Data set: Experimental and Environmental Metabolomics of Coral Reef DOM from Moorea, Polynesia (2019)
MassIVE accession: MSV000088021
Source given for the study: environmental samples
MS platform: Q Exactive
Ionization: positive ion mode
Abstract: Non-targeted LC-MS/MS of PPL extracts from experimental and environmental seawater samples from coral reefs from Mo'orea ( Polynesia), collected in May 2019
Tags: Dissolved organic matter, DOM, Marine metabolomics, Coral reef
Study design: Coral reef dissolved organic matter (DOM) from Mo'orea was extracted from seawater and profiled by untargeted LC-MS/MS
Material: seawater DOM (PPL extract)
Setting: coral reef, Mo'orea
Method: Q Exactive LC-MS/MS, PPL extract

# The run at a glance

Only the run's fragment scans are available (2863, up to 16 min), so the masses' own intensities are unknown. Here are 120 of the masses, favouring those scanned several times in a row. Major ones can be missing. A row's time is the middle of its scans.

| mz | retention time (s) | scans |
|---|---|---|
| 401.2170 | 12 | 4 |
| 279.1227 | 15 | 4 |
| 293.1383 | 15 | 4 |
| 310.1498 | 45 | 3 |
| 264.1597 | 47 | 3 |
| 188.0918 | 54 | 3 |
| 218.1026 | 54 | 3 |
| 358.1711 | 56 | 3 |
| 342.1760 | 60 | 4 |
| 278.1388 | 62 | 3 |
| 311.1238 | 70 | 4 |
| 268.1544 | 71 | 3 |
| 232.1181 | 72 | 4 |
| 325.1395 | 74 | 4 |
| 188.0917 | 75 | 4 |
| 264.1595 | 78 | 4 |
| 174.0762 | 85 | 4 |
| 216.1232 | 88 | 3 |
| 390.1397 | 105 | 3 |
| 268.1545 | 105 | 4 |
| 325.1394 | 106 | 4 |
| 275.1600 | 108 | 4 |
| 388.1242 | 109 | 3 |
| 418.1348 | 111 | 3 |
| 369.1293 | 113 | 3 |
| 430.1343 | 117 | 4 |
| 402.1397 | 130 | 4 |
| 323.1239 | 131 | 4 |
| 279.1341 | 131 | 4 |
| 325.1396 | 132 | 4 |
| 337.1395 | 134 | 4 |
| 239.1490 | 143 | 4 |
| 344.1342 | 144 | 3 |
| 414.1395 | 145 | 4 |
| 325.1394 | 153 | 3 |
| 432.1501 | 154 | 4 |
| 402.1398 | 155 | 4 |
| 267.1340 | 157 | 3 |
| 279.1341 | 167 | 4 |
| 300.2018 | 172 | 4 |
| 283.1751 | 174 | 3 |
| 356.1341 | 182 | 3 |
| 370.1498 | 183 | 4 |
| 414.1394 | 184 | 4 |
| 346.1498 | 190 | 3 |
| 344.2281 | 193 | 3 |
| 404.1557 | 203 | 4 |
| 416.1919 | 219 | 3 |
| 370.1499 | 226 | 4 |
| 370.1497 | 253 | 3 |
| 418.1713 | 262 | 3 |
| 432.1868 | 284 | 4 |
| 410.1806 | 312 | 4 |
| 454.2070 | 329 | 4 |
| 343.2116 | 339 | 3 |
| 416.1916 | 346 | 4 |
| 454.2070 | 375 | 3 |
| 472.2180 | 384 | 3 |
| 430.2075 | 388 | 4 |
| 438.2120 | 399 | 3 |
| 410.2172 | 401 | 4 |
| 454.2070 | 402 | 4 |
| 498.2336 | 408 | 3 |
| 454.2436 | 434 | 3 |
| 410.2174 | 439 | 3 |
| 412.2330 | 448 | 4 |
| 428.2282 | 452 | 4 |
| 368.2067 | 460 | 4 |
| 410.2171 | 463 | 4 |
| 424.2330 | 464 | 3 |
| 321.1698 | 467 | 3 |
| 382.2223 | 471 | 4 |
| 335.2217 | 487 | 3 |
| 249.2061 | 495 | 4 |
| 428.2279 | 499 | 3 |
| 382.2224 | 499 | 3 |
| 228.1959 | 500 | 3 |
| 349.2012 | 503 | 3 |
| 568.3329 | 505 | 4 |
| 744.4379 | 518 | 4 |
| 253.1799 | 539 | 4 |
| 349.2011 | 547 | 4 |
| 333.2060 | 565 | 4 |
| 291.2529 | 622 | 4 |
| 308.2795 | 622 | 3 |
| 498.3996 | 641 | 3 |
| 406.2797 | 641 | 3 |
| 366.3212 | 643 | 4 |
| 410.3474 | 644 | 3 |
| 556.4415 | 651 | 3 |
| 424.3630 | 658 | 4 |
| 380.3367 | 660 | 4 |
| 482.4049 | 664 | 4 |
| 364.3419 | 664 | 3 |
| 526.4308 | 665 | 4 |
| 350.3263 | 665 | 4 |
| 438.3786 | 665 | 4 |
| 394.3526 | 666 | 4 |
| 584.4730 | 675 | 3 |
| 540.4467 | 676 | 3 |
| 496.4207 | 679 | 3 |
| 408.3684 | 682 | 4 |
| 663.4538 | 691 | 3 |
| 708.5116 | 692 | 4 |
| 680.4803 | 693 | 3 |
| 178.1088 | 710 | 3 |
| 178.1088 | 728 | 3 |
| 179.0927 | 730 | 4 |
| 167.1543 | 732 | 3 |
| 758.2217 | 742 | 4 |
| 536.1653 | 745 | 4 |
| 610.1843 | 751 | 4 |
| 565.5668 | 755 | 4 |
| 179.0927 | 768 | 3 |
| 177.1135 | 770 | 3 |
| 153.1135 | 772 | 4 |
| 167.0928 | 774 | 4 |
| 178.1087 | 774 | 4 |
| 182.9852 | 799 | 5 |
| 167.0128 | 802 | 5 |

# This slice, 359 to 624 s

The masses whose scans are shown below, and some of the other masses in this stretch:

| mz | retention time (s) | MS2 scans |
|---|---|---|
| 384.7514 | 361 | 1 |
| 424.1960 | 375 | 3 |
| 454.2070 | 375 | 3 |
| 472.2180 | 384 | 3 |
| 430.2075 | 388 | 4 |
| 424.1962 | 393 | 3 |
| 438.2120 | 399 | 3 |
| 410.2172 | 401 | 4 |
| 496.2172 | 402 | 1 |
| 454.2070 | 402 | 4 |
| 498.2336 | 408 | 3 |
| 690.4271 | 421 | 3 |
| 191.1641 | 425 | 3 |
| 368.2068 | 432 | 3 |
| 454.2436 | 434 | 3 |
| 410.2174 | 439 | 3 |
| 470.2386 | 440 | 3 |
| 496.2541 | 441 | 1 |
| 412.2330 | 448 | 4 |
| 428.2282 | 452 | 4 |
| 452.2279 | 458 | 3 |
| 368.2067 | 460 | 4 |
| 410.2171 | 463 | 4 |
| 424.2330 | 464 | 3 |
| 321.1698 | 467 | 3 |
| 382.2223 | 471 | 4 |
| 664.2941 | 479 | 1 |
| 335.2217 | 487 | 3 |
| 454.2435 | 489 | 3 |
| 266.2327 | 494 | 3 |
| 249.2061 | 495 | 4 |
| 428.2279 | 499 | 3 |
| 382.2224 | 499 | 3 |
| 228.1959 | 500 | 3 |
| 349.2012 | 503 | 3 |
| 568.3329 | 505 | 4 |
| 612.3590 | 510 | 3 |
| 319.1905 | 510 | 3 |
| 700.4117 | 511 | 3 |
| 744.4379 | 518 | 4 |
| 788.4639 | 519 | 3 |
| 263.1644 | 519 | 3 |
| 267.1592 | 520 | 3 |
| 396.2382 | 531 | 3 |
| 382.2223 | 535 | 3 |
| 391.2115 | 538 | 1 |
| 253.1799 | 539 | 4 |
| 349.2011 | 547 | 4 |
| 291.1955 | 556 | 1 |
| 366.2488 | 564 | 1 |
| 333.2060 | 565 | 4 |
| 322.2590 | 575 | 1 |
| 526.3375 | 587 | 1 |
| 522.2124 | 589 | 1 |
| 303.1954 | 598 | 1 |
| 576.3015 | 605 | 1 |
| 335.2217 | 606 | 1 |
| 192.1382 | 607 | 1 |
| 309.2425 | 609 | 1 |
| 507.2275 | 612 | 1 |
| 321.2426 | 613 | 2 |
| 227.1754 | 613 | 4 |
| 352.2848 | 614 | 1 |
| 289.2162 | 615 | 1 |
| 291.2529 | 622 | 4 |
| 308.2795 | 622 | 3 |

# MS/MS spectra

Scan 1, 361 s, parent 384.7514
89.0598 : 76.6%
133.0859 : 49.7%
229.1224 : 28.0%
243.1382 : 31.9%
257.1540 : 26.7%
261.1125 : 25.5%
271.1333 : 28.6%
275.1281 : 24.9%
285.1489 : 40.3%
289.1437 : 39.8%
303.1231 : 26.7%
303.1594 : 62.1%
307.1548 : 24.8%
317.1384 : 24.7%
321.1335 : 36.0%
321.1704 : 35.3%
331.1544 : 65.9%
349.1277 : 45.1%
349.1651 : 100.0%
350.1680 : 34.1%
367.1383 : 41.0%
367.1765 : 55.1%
Low-mass fragments fit 133.0859 C6H13O3+, 89.0598 C4H9O2+. Often a marker: 133.0859 (polyethylene glycol unit), 89.0598 (polyethylene glycol unit); isomers are possible. No confident formula. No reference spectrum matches.

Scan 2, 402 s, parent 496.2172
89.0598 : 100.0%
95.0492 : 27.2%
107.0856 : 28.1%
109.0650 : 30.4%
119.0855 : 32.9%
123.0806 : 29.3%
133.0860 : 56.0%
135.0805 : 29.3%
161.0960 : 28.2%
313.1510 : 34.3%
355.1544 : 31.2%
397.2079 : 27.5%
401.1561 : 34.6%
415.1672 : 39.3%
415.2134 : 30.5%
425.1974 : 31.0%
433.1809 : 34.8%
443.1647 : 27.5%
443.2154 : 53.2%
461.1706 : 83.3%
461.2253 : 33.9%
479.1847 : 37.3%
Ion formula C24H34NO10+; adduct and structure open.
Peak assignments:
- 443.2154: C21H33NO9+•
- 355.1544: C21H23O5+
- 161.0960: C11H13O+
- 135.0805: C9H11O+
- 133.0860: C6H13O3+
- 123.0806: C8H11O+
- 119.0855: C9H11+
- 109.0650: C7H9O+
- 107.0856: C8H11+
- 95.0492: C6H7O+
- 89.0598: C4H9O2+

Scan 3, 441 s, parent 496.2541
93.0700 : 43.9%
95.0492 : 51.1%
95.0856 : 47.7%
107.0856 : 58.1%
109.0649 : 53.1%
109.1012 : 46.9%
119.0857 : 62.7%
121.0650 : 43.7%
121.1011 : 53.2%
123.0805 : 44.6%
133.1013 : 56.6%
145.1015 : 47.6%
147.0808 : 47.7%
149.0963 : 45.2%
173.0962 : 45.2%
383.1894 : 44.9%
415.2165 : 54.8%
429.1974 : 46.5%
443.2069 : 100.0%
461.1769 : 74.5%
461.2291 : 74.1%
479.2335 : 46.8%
Likely formula C25H34O9 ([M+NH4]+, ion C25H38NO9+).
Peak assignments:
- 443.2069: C25H31O7+ loss of 2 H2O + NH3
- 173.0962: C12H13O+
- 149.0963: C10H13O+
- 147.0808: C10H11O+
- 145.1015: C11H13+
- 133.1013: C10H13+
- 123.0805: C8H11O+
- 121.1011: C9H13+
- 121.0650: C8H9O+
- 119.0857: C9H11+
- 109.1012: C8H13+
- 109.0649: C7H9O+
- 107.0856: C8H11+
- 95.0856: C7H11+
- 95.0492: C6H7O+
- 93.0700: C7H9+

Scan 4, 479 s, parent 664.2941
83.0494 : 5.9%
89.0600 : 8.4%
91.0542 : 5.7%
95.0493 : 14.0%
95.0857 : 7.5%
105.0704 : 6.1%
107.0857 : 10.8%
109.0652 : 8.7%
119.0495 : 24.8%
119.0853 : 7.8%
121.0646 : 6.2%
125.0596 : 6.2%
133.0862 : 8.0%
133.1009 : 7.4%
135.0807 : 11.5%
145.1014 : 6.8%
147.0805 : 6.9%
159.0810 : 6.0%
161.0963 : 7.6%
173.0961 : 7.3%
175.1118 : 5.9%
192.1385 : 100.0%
Low-mass fragments fit 145.1014 C11H13+, 135.0807 C9H11O+, 133.1009 C10H13+, 133.0862 C6H13O3+, 125.0596 C7H9O2+, 121.0646 C8H9O+, 119.0853 C9H11+, 109.0652 C7H9O+, 107.0857 C8H11+, 105.0704 C8H9+, 95.0857 C7H11+, 95.0493 C6H7O+, 91.0542 C7H7+, 89.0600 C4H9O2+, 83.0494 C5H7O+. Formula candidates: C31H47NNaO13+, score 0.11. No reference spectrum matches.

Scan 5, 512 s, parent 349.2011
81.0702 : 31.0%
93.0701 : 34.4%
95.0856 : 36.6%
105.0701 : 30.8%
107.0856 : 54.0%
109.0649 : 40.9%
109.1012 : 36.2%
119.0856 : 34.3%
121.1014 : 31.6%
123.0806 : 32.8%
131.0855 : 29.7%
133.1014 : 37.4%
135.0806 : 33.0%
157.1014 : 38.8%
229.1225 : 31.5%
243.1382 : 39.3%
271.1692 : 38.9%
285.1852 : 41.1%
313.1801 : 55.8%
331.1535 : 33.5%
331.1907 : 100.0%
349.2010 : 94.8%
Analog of 3,8,12,16-tetramethyl-7,18-dioxatricyclo[13.3.0.06,8]octadeca-2,11,15-trien-17-one (CC1=CCCC2(C)OC2CCC(C)=CC2OC(=O)C(C)=C2CC1); mass difference +31.9898, +O2. 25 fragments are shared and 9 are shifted. Likely C20H28O5, observed as [M+H]+. The formula is firmer than the structure.
Peak assignments:
- 349.2010: C20H29O5+ precursor
- 331.1907: C20H27O4+ loss of H2O
- 313.1801: C20H25O3+ loss of 2 H2O
- 285.1852: C19H25O2+ loss of CH2O2 + H2O
- 243.1382: C16H19O2+ loss of C4H10O3
- 229.1225: C15H17O2+ loss of C5H12O3
- 157.1014: C12H13+ loss of C8H16O5
- 135.0806: C9H11O+
- 133.1014: C10H13+
- 131.0855: C10H11+
- 121.1014: C9H13+
- 119.0856: C9H11+
- 109.1012: C8H13+
- 107.0856: C8H11+
- 105.0701: C8H9+
- 95.0856: C7H11+
- 93.0701: C7H9+
- 81.0702: C6H9+

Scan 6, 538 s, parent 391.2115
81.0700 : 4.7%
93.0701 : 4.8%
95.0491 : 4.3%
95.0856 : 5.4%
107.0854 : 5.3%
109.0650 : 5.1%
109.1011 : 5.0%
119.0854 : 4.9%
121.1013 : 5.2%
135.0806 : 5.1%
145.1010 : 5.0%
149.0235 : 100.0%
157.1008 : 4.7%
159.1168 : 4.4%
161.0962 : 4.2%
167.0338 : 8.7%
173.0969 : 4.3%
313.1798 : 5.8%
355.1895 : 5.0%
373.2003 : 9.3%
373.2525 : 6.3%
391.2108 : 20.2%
Ion formula C22H31O6+; adduct and structure open.
Peak assignments:
- 391.2108: C22H31O6+ precursor
- 373.2003: C22H29O5+ loss of H2O
- 355.1895: C22H27O4+ loss of 2 H2O
- 313.1798: C20H25O3+ loss of C2H6O3
- 173.0969: C12H13O+
- 167.0338: C8H7O4+
- 161.0962: C11H13O+
- 159.1168: C12H15+
- 157.1008: C12H13+
- 149.0235: C8H5O3+
- 145.1010: C11H13+
- 135.0806: C9H11O+
- 121.1013: C9H13+
- 119.0854: C9H11+
- 109.1011: C8H13+
- 109.0650: C7H9O+
- 107.0854: C8H11+
- 95.0856: C7H11+
- 95.0491: C6H7O+
- 93.0701: C7H9+
- 81.0700: C6H9+

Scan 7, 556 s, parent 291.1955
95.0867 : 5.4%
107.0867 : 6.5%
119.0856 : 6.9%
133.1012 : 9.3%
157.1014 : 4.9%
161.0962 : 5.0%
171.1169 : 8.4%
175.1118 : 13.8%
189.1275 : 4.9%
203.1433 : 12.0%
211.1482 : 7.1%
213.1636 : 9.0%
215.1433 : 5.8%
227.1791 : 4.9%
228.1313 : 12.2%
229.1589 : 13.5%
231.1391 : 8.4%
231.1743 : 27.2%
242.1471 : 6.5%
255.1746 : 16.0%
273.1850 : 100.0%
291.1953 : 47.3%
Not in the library, but it fragments like androstanedione (CC12CCC3C(CCC4CC(=O)CCC43C)C1CCC2=O) offset by +1.9793 = +O -CH2. (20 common, 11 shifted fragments) So [M+H]+ of C18H26O3. The link is tentative.
Peak assignments:
- 291.1953: C18H27O3+ precursor
- 273.1850: C18H25O2+ loss of H2O
- 255.1746: C18H23O+ loss of 2 H2O
- 231.1743: C16H23O+ loss of C2H4O2
- 231.1391: C15H19O2+ loss of C3H8O
- 229.1589: C16H21O+ loss of C2H6O2
- 227.1791: C17H23+ loss of CH2O2 + H2O
- 215.1433: C15H19O+ loss of C3H8O2
- 213.1636: C16H21+ loss of C2H6O3
- 211.1482: C16H19+
- 203.1433: C14H19O+ loss of C4H8O2
- 189.1275: C13H17O+ loss of C5H10O2
- 175.1118: C12H15O+ loss of C6H12O2
- 171.1169: C13H15+ loss of C5H12O3
- 161.0962: C11H13O+ loss of C7H14O2
- 157.1014: C12H13+ loss of C6H14O3
- 133.1012: C10H13+ loss of C8H14O3
- 119.0856: C9H11+ loss of C9H16O3

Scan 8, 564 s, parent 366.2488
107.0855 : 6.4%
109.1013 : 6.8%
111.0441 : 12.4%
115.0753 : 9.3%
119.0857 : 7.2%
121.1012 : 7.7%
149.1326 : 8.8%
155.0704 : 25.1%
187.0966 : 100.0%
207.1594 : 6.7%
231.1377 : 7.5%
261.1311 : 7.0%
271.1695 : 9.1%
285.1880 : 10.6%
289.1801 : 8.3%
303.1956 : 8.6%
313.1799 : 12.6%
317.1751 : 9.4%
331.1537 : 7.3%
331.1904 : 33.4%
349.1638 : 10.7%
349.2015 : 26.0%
Likely formula C17H32O7 ([M+NH4]+, ion C17H36NO7+).
Peak assignments:
- 207.1594: C10H23O4+ loss of C7H13NO3
- 187.0966: C9H15O4+
- 155.0704: C8H11O3+
- 149.1326: C11H17+
- 121.1012: C9H13+
- 119.0857: C9H11+
- 115.0753: C6H11O2+
- 111.0441: C6H7O2+
- 109.1013: C8H13+
- 107.0855: C8H11+

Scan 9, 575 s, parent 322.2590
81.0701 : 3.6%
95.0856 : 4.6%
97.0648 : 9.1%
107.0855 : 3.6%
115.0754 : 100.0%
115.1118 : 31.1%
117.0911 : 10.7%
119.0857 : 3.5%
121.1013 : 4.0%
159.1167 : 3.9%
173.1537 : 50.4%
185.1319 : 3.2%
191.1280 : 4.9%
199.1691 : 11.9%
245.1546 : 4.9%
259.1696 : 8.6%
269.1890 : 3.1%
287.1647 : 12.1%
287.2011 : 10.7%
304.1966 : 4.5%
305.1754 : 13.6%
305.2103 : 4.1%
Likely formula C16H32O5 ([M+NH4]+, ion C16H36NO5+).
Peak assignments:
- 191.1280: C9H19O4+ loss of C7H17NO
- 173.1537: C10H21O2+ loss of C6H15NO3
- 121.1013: C9H13+
- 117.0911: C6H13O2+
- 115.1118: C7H15O+
- 115.0754: C6H11O2+
- 97.0648: C6H9O+
- 95.0856: C7H11+

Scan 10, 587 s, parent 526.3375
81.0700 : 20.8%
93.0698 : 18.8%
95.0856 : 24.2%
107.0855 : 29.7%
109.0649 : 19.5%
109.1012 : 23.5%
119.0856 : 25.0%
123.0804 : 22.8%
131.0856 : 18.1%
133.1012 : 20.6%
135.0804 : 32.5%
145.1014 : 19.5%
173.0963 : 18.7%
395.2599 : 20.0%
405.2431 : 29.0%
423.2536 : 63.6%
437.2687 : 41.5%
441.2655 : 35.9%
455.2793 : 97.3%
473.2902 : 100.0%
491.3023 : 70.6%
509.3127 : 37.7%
Likely formula C28H44O8 ([M+NH4]+, ion C28H48NO8+).
Peak assignments:
- 509.3127: C28H45O8+ loss of NH3
- 473.2902: C28H41O6+ loss of 2 H2O + NH3
- 455.2793: C28H39O5+
- 437.2687: C28H37O4+
- 423.2536: C27H35O4+
- 173.0963: C12H13O+
- 145.1014: C11H13+
- 135.0804: C9H11O+
- 133.1012: C10H13+
- 131.0856: C10H11+
- 123.0804: C8H11O+
- 119.0856: C9H11+
- 109.1012: C8H13+
- 109.0649: C7H9O+
- 107.0855: C8H11+
- 95.0856: C7H11+
- 93.0698: C7H9+
- 81.0700: C6H9+

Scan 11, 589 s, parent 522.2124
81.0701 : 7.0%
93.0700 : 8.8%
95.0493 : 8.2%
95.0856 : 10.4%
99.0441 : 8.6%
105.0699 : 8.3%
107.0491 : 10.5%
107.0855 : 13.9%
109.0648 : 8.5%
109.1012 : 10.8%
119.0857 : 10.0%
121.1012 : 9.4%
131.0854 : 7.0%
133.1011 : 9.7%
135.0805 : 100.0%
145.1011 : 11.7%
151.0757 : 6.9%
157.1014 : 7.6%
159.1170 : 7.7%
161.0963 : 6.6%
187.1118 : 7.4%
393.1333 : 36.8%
Tentative composition C29H32NO8+.
Peak assignments:
- 393.1333: C23H21O6+ loss of C6H11NO2
- 187.1118: C13H15O+
- 161.0963: C11H13O+
- 159.1170: C12H15+
- 157.1014: C12H13+
- 151.0757: C9H11O2+
- 145.1011: C11H13+
- 135.0805: C9H11O+
- 133.1011: C10H13+
- 131.0854: C10H11+
- 121.1012: C9H13+
- 119.0857: C9H11+
- 109.1012: C8H13+
- 109.0648: C7H9O+
- 107.0855: C8H11+
- 107.0491: C7H7O+
- 105.0699: C8H9+
- 99.0441: C5H7O2+
- 95.0856: C7H11+
- 95.0493: C6H7O+
- 93.0700: C7H9+
- 81.0701: C6H9+

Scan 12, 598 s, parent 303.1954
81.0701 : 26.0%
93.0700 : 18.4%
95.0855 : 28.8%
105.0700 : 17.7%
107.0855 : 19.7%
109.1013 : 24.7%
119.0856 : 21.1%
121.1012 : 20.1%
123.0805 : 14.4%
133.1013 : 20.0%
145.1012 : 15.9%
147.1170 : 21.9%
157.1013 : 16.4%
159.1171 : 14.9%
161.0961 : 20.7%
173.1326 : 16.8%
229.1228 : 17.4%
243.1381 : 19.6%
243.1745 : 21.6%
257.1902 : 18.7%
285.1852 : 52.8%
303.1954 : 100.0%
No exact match. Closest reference: parthenolide, C=C1C(=O)OC2C1CCC(C)=CCCC1(C)OC21 ([M+H]+ 249.1485), shifted by +54.0470 (+C4H6). (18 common, 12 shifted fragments) Ion C19H27O3+, neutral C19H26O3. The formula is firmer than the structure.
Peak assignments:
- 303.1954: C19H27O3+ precursor
- 285.1852: C19H25O2+ loss of H2O
- 257.1902: C18H25O+ loss of CH2O2
- 243.1745: C17H23O+ loss of C2H4O2
- 243.1381: C16H19O2+ loss of C3H8O
- 229.1228: C15H17O2+ loss of C4H10O
- 173.1326: C13H17+ loss of C6H10O3
- 161.0961: C11H13O+ loss of C8H14O2
- 159.1171: C12H15+ loss of C7H12O3
- 157.1013: C12H13+ loss of C7H14O3
- 147.1170: C11H15+ loss of C8H12O3
- 145.1012: C11H13+ loss of C8H14O3
- 133.1013: C10H13+ loss of C9H14O3
- 123.0805: C8H11O+ loss of C11H16O2
- 121.1012: C9H13+ loss of C10H14O3
- 119.0856: C9H11+ loss of C10H16O3
- 109.1013: C8H13+ loss of C11H14O3
- 107.0855: C8H11+ loss of C11H16O3
- 105.0700: C8H9+ loss of C11H18O3
- 95.0855: C7H11+
- 93.0700: C7H9+
- 81.0701: C6H9+

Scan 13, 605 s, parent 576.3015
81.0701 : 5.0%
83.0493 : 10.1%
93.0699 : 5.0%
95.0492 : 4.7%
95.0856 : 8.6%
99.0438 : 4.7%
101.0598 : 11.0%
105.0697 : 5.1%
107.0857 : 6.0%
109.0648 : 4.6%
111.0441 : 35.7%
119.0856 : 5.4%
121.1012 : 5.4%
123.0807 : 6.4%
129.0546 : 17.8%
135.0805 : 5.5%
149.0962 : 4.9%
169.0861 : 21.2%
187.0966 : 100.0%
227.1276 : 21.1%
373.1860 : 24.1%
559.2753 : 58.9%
Likely formula C27H42O12 ([M+NH4]+, ion C27H46NO12+).
Peak assignments:
- 559.2753: C27H43O12+ loss of NH3
- 373.1860: C18H29O8+
- 227.1276: C12H19O4+
- 187.0966: C9H15O4+
- 169.0861: C9H13O3+
- 149.0962: C10H13O+
- 135.0805: C9H11O+
- 129.0546: C6H9O3+
- 123.0807: C8H11O+
- 121.1012: C9H13+
- 119.0856: C9H11+
- 111.0441: C6H7O2+
- 109.0648: C7H9O+
- 107.0857: C8H11+
- 105.0697: C8H9+
- 101.0598: C5H9O2+
- 99.0438: C5H7O2+
- 95.0856: C7H11+
- 95.0492: C6H7O+
- 93.0699: C7H9+
- 83.0493: C5H7O+
- 81.0701: C6H9+

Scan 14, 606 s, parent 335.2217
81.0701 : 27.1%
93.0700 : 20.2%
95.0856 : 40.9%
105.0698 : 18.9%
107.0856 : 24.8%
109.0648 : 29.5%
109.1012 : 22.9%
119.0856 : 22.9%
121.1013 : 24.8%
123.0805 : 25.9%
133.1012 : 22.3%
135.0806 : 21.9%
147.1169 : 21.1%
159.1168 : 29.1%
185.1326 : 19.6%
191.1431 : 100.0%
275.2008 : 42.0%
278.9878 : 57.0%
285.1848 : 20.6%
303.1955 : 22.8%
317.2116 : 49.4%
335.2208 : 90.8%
Ion formula C20H31O4+; adduct and structure open.
Peak assignments:
- 335.2208: C20H31O4+ precursor
- 317.2116: C20H29O3+ loss of H2O
- 303.1955: C19H27O3+ loss of CH4O
- 285.1848: C19H25O2+
- 275.2008: C18H27O2+ loss of C2H4O2
- 191.1431: C13H19O+ loss of C7H12O3
- 185.1326: C14H17+ loss of C6H14O4
- 159.1168: C12H15+ loss of C8H16O4
- 147.1169: C11H15+ loss of C9H16O4
- 135.0806: C9H11O+
- 133.1012: C10H13+
- 123.0805: C8H11O+
- 121.1013: C9H13+
- 119.0856: C9H11+
- 109.1012: C8H13+
- 109.0648: C7H9O+
- 107.0856: C8H11+
- 105.0698: C8H9+
- 95.0856: C7H11+
- 93.0700: C7H9+
- 81.0701: C6H9+

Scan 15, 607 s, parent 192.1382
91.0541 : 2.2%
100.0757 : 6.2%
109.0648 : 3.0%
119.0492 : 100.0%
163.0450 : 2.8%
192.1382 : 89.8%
Ion formula C12H18NO+; adduct and structure open. Class: Benzene and substituted derivatives.
Peak assignments:
- 192.1382: C12H18NO+ precursor
- 119.0492: C8H7O+ loss of C4H11N
- 100.0757: C5H10NO+ loss of C7H8

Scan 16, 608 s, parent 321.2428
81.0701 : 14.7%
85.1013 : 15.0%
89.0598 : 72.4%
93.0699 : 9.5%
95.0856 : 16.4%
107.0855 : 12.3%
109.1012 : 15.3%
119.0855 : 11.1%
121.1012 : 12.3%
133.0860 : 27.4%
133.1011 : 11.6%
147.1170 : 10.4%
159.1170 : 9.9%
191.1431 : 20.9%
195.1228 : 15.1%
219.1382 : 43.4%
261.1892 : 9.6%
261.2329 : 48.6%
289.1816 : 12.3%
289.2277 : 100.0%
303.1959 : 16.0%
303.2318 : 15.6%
Likely formula C20H32O3 ([M+H]+, ion C20H33O3+).
Peak assignments:
- 303.2318: C20H31O2+ loss of H2O
- 219.1382: C14H19O2+ loss of C6H14O
- 191.1431: C13H19O+ loss of C7H14O2
- 159.1170: C12H15+ loss of C8H18O3
- 147.1170: C11H15+ loss of C9H18O3
- 133.1011: C10H13+ loss of C10H20O3
- 121.1012: C9H13+
- 119.0855: C9H11+
- 109.1012: C8H13+
- 107.0855: C8H11+
- 95.0856: C7H11+
- 93.0699: C7H9+
- 85.1013: C6H13+
- 81.0701: C6H9+

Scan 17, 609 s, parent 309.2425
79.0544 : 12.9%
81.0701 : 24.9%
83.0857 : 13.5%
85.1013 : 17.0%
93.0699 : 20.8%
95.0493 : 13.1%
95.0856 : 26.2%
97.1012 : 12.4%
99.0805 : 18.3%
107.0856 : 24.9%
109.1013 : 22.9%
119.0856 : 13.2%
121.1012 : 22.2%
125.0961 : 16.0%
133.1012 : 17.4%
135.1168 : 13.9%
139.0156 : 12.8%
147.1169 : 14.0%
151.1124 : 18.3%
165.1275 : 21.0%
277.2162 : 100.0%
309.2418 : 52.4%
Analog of FA 18:3;O; mass difference +14.0157, +CH2. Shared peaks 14, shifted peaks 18. So [M+H]+ of C19H32O3. Treat the relationship as a lead only.
Peak assignments:
- 309.2418: C19H33O3+ precursor
- 277.2162: C18H29O2+ loss of CH4O
- 165.1275: C11H17O+ loss of C8H16O2
- 151.1124: C10H15O+ loss of C9H18O2
- 147.1169: C11H15+ loss of C8H18O3
- 135.1168: C10H15+ loss of C9H18O3
- 133.1012: C10H13+ loss of C9H20O3
- 125.0961: C8H13O+ loss of C11H20O2
- 121.1012: C9H13+ loss of C10H20O3
- 119.0856: C9H11+ loss of C10H22O3
- 109.1013: C8H13+
- 107.0856: C8H11+
- 99.0805: C6H11O+
- 97.1012: C7H13+
- 95.0856: C7H11+
- 95.0493: C6H7O+
- 93.0699: C7H9+
- 85.1013: C6H13+
- 83.0857: C6H11+
- 81.0701: C6H9+
- 79.0544: C6H7+

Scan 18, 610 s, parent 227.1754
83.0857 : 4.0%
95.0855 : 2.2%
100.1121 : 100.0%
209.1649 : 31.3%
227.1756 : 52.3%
Ion formula C12H23N2O2+; adduct and structure open.
Peak assignments:
- 227.1756: C12H23N2O2+ precursor
- 209.1649: C12H21N2O+ loss of H2O
- 100.1121: C6H14N+ loss of C6H9NO2
- 83.0857: C6H11+ loss of C6H12N2O2

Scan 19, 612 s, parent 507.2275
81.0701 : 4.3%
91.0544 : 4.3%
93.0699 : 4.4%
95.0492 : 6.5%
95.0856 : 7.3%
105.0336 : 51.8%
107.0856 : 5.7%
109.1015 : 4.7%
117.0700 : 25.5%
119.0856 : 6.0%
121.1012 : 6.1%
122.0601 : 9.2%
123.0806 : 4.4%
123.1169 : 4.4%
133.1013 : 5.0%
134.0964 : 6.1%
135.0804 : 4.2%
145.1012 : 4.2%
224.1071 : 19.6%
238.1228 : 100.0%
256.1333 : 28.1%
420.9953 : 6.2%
Likely formula C32H30N2O4 ([M+H]+, ion C32H31N2O4+). Class: Carboxylic acids and derivatives.
Peak assignments:
- 256.1333: C16H18NO2+
- 238.1228: C16H16NO+
- 224.1071: C15H14NO+
- 145.1012: C11H13+
- 135.0804: C9H11O+
- 134.0964: C9H12N+
- 133.1013: C10H13+
- 123.1169: C9H15+
- 123.0806: C8H11O+
- 122.0601: C7H8NO+
- 121.1012: C9H13+
- 119.0856: C9H11+
- 117.0700: C9H9+
- 109.1015: C8H13+
- 107.0856: C8H11+
- 105.0336: C7H5O+
- 95.0856: C7H11+
- 95.0492: C6H7O+
- 93.0699: C7H9+
- 91.0544: C7H7+
- 81.0701: C6H9+
Possible structures for C32H30N2O4 [M+H]+ (probability):
- 0.16 Asperphenamate, O=C(NC(COC(=O)C(Cc1ccccc1)NC(=O)c1ccccc1)Cc1ccccc1)c1ccccc1
- 0.84 other

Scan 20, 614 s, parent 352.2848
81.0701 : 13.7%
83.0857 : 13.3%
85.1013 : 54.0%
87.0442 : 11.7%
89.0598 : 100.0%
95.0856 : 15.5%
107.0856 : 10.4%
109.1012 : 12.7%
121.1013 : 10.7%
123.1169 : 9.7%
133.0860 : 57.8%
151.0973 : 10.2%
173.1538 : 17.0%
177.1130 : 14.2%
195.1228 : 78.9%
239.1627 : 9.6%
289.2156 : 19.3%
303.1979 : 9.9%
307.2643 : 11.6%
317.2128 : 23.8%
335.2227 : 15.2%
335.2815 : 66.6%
Tentative composition C21H38NO3+.
Peak assignments:
- 335.2815: C21H37NO2+•
- 307.2643: C20H35O2+ loss of CH3NO
- 289.2156: C19H29O2+
- 173.1538: C10H21O2+ loss of C11H17NO
- 123.1169: C9H15+
- 121.1013: C9H13+
- 109.1012: C8H13+
- 107.0856: C8H11+
- 95.0856: C7H11+
- 87.0442: C4H7O2+
- 85.1013: C6H13+
- 83.0857: C6H11+
- 81.0701: C6H9+

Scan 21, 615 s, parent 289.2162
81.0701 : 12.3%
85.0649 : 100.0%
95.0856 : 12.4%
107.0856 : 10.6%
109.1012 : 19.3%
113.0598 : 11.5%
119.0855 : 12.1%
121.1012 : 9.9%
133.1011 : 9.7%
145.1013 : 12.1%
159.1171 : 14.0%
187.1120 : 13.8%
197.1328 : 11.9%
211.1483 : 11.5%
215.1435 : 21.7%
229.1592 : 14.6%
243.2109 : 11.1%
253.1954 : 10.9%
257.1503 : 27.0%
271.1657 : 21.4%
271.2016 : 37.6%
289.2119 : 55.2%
Precursor loses 2 H2O to 253.1954, CH2O2 to 243.2109. Low-mass fragments fit 159.1171 C12H15+, 145.1013 C11H13+, 133.1011 C10H13+, 121.1012 C9H13+, 119.0855 C9H11+, 113.0598 C6H9O2+, 109.1012 C8H13+, 107.0856 C8H11+, 95.0856 C7H11+, 85.0649 C5H9O+, 81.0701 C6H9+. No confident formula. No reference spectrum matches.

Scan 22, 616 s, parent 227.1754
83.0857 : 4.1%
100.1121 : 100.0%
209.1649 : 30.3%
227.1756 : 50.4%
Ion formula C12H23N2O2+; adduct and structure open.
Peak assignments:
- 227.1756: C12H23N2O2+ precursor
- 209.1649: C12H21N2O+ loss of H2O
- 100.1121: C6H14N+ loss of C6H9NO2
- 83.0857: C6H11+ loss of C6H12N2O2

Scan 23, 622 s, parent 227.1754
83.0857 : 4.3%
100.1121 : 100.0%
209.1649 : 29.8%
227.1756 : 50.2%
Ion formula C12H23N2O2+; adduct and structure open.
Peak assignments:
- 227.1756: C12H23N2O2+ precursor
- 209.1649: C12H21N2O+ loss of H2O
- 100.1121: C6H14N+ loss of C6H9NO2
- 83.0857: C6H11+ loss of C6H12N2O2

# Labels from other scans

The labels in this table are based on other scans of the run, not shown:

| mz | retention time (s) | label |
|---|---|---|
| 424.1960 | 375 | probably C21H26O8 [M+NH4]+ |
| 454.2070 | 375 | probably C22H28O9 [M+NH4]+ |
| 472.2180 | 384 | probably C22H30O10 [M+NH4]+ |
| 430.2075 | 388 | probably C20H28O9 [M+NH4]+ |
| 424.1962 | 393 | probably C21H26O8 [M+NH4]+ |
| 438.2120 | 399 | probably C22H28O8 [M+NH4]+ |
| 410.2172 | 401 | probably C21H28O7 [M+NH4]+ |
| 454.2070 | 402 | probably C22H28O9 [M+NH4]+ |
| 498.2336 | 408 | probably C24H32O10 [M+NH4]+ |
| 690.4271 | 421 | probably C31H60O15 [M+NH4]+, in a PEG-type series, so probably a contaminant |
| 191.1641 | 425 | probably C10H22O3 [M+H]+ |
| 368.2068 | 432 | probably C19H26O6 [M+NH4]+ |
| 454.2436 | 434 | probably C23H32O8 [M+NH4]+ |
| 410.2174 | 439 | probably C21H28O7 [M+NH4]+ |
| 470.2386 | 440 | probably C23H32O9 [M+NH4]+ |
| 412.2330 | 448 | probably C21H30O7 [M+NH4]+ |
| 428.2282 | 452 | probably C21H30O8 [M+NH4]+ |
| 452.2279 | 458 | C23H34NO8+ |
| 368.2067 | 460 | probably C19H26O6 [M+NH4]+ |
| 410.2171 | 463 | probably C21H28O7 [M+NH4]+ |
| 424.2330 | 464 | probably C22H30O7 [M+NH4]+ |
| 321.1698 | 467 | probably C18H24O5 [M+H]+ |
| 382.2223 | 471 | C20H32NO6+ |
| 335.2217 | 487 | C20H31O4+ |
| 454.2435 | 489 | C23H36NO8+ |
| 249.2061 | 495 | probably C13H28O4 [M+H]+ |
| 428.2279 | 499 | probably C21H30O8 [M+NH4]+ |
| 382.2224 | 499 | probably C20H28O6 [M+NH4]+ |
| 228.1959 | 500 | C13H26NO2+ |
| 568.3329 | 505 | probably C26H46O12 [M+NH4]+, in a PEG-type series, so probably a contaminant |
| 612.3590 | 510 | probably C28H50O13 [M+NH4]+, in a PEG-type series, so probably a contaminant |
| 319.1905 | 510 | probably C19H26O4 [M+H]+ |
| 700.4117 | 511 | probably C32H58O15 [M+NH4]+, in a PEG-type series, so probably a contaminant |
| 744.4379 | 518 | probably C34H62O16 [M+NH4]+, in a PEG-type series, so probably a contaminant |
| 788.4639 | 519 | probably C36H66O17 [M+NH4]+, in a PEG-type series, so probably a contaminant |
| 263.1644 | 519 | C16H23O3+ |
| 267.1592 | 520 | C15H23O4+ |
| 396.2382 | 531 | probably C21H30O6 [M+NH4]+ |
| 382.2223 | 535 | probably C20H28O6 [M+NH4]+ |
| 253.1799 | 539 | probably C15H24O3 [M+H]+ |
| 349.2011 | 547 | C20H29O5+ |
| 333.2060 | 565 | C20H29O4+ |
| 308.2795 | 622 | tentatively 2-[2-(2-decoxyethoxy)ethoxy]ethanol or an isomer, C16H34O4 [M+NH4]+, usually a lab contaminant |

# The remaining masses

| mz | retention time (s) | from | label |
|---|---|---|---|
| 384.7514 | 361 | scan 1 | no label |
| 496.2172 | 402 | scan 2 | C24H34NO10+ |
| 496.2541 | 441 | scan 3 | probably C25H34O9 [M+NH4]+ |
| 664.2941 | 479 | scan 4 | no label |
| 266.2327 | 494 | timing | probably [M+NH4]+ of the molecule that gives 249.2061 (C13H28O4) |
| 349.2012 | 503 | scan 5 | probably C20H28O5 [M+H]+ |
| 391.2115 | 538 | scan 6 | C22H31O6+ |
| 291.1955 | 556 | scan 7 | probably C18H26O3 [M+H]+ |
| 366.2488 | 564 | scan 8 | probably C17H32O7 [M+NH4]+ |
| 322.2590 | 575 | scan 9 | probably C16H32O5 [M+NH4]+ |
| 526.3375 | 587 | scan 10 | probably C28H44O8 [M+NH4]+ |
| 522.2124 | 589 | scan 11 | tentatively C29H32NO8+ |
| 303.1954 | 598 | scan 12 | probably C19H26O3 [M+H]+ |
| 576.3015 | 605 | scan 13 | probably C27H42O12 [M+NH4]+ |
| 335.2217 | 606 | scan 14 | C20H31O4+ |
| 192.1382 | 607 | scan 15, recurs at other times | C12H18NO+ (perhaps background, or a peak's tail) |
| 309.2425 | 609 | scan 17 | probably C19H32O3 [M+H]+ |
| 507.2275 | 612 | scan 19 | probably C32H30N2O4 [M+H]+ |
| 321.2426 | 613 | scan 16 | probably C20H32O3 [M+H]+ |
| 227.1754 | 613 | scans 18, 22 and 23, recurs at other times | C12H23N2O2+ (perhaps background, or a peak's tail) |
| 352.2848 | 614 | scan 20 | tentatively C21H38NO3+ |
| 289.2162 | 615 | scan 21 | no label |
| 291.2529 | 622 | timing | probably [M+H]+ of the molecule that gives 308.2795 (tentatively 2-[2-(2-decoxyethoxy)ethoxy]ethanol or an isomer), usually a lab contaminant |

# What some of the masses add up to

- At 495 s, 2 masses probably come from one molecule, C13H28O4: 249.2061 [M+H]+ and 266.2327 [M+NH4]+.
- At 622 s, 2 masses probably come from one molecule, tentatively 2-[2-(2-decoxyethoxy)ethoxy]ethanol or an isomer (C16H34O4), usually a lab contaminant: 308.2795 [M+NH4]+ and 291.2529 [M+H]+.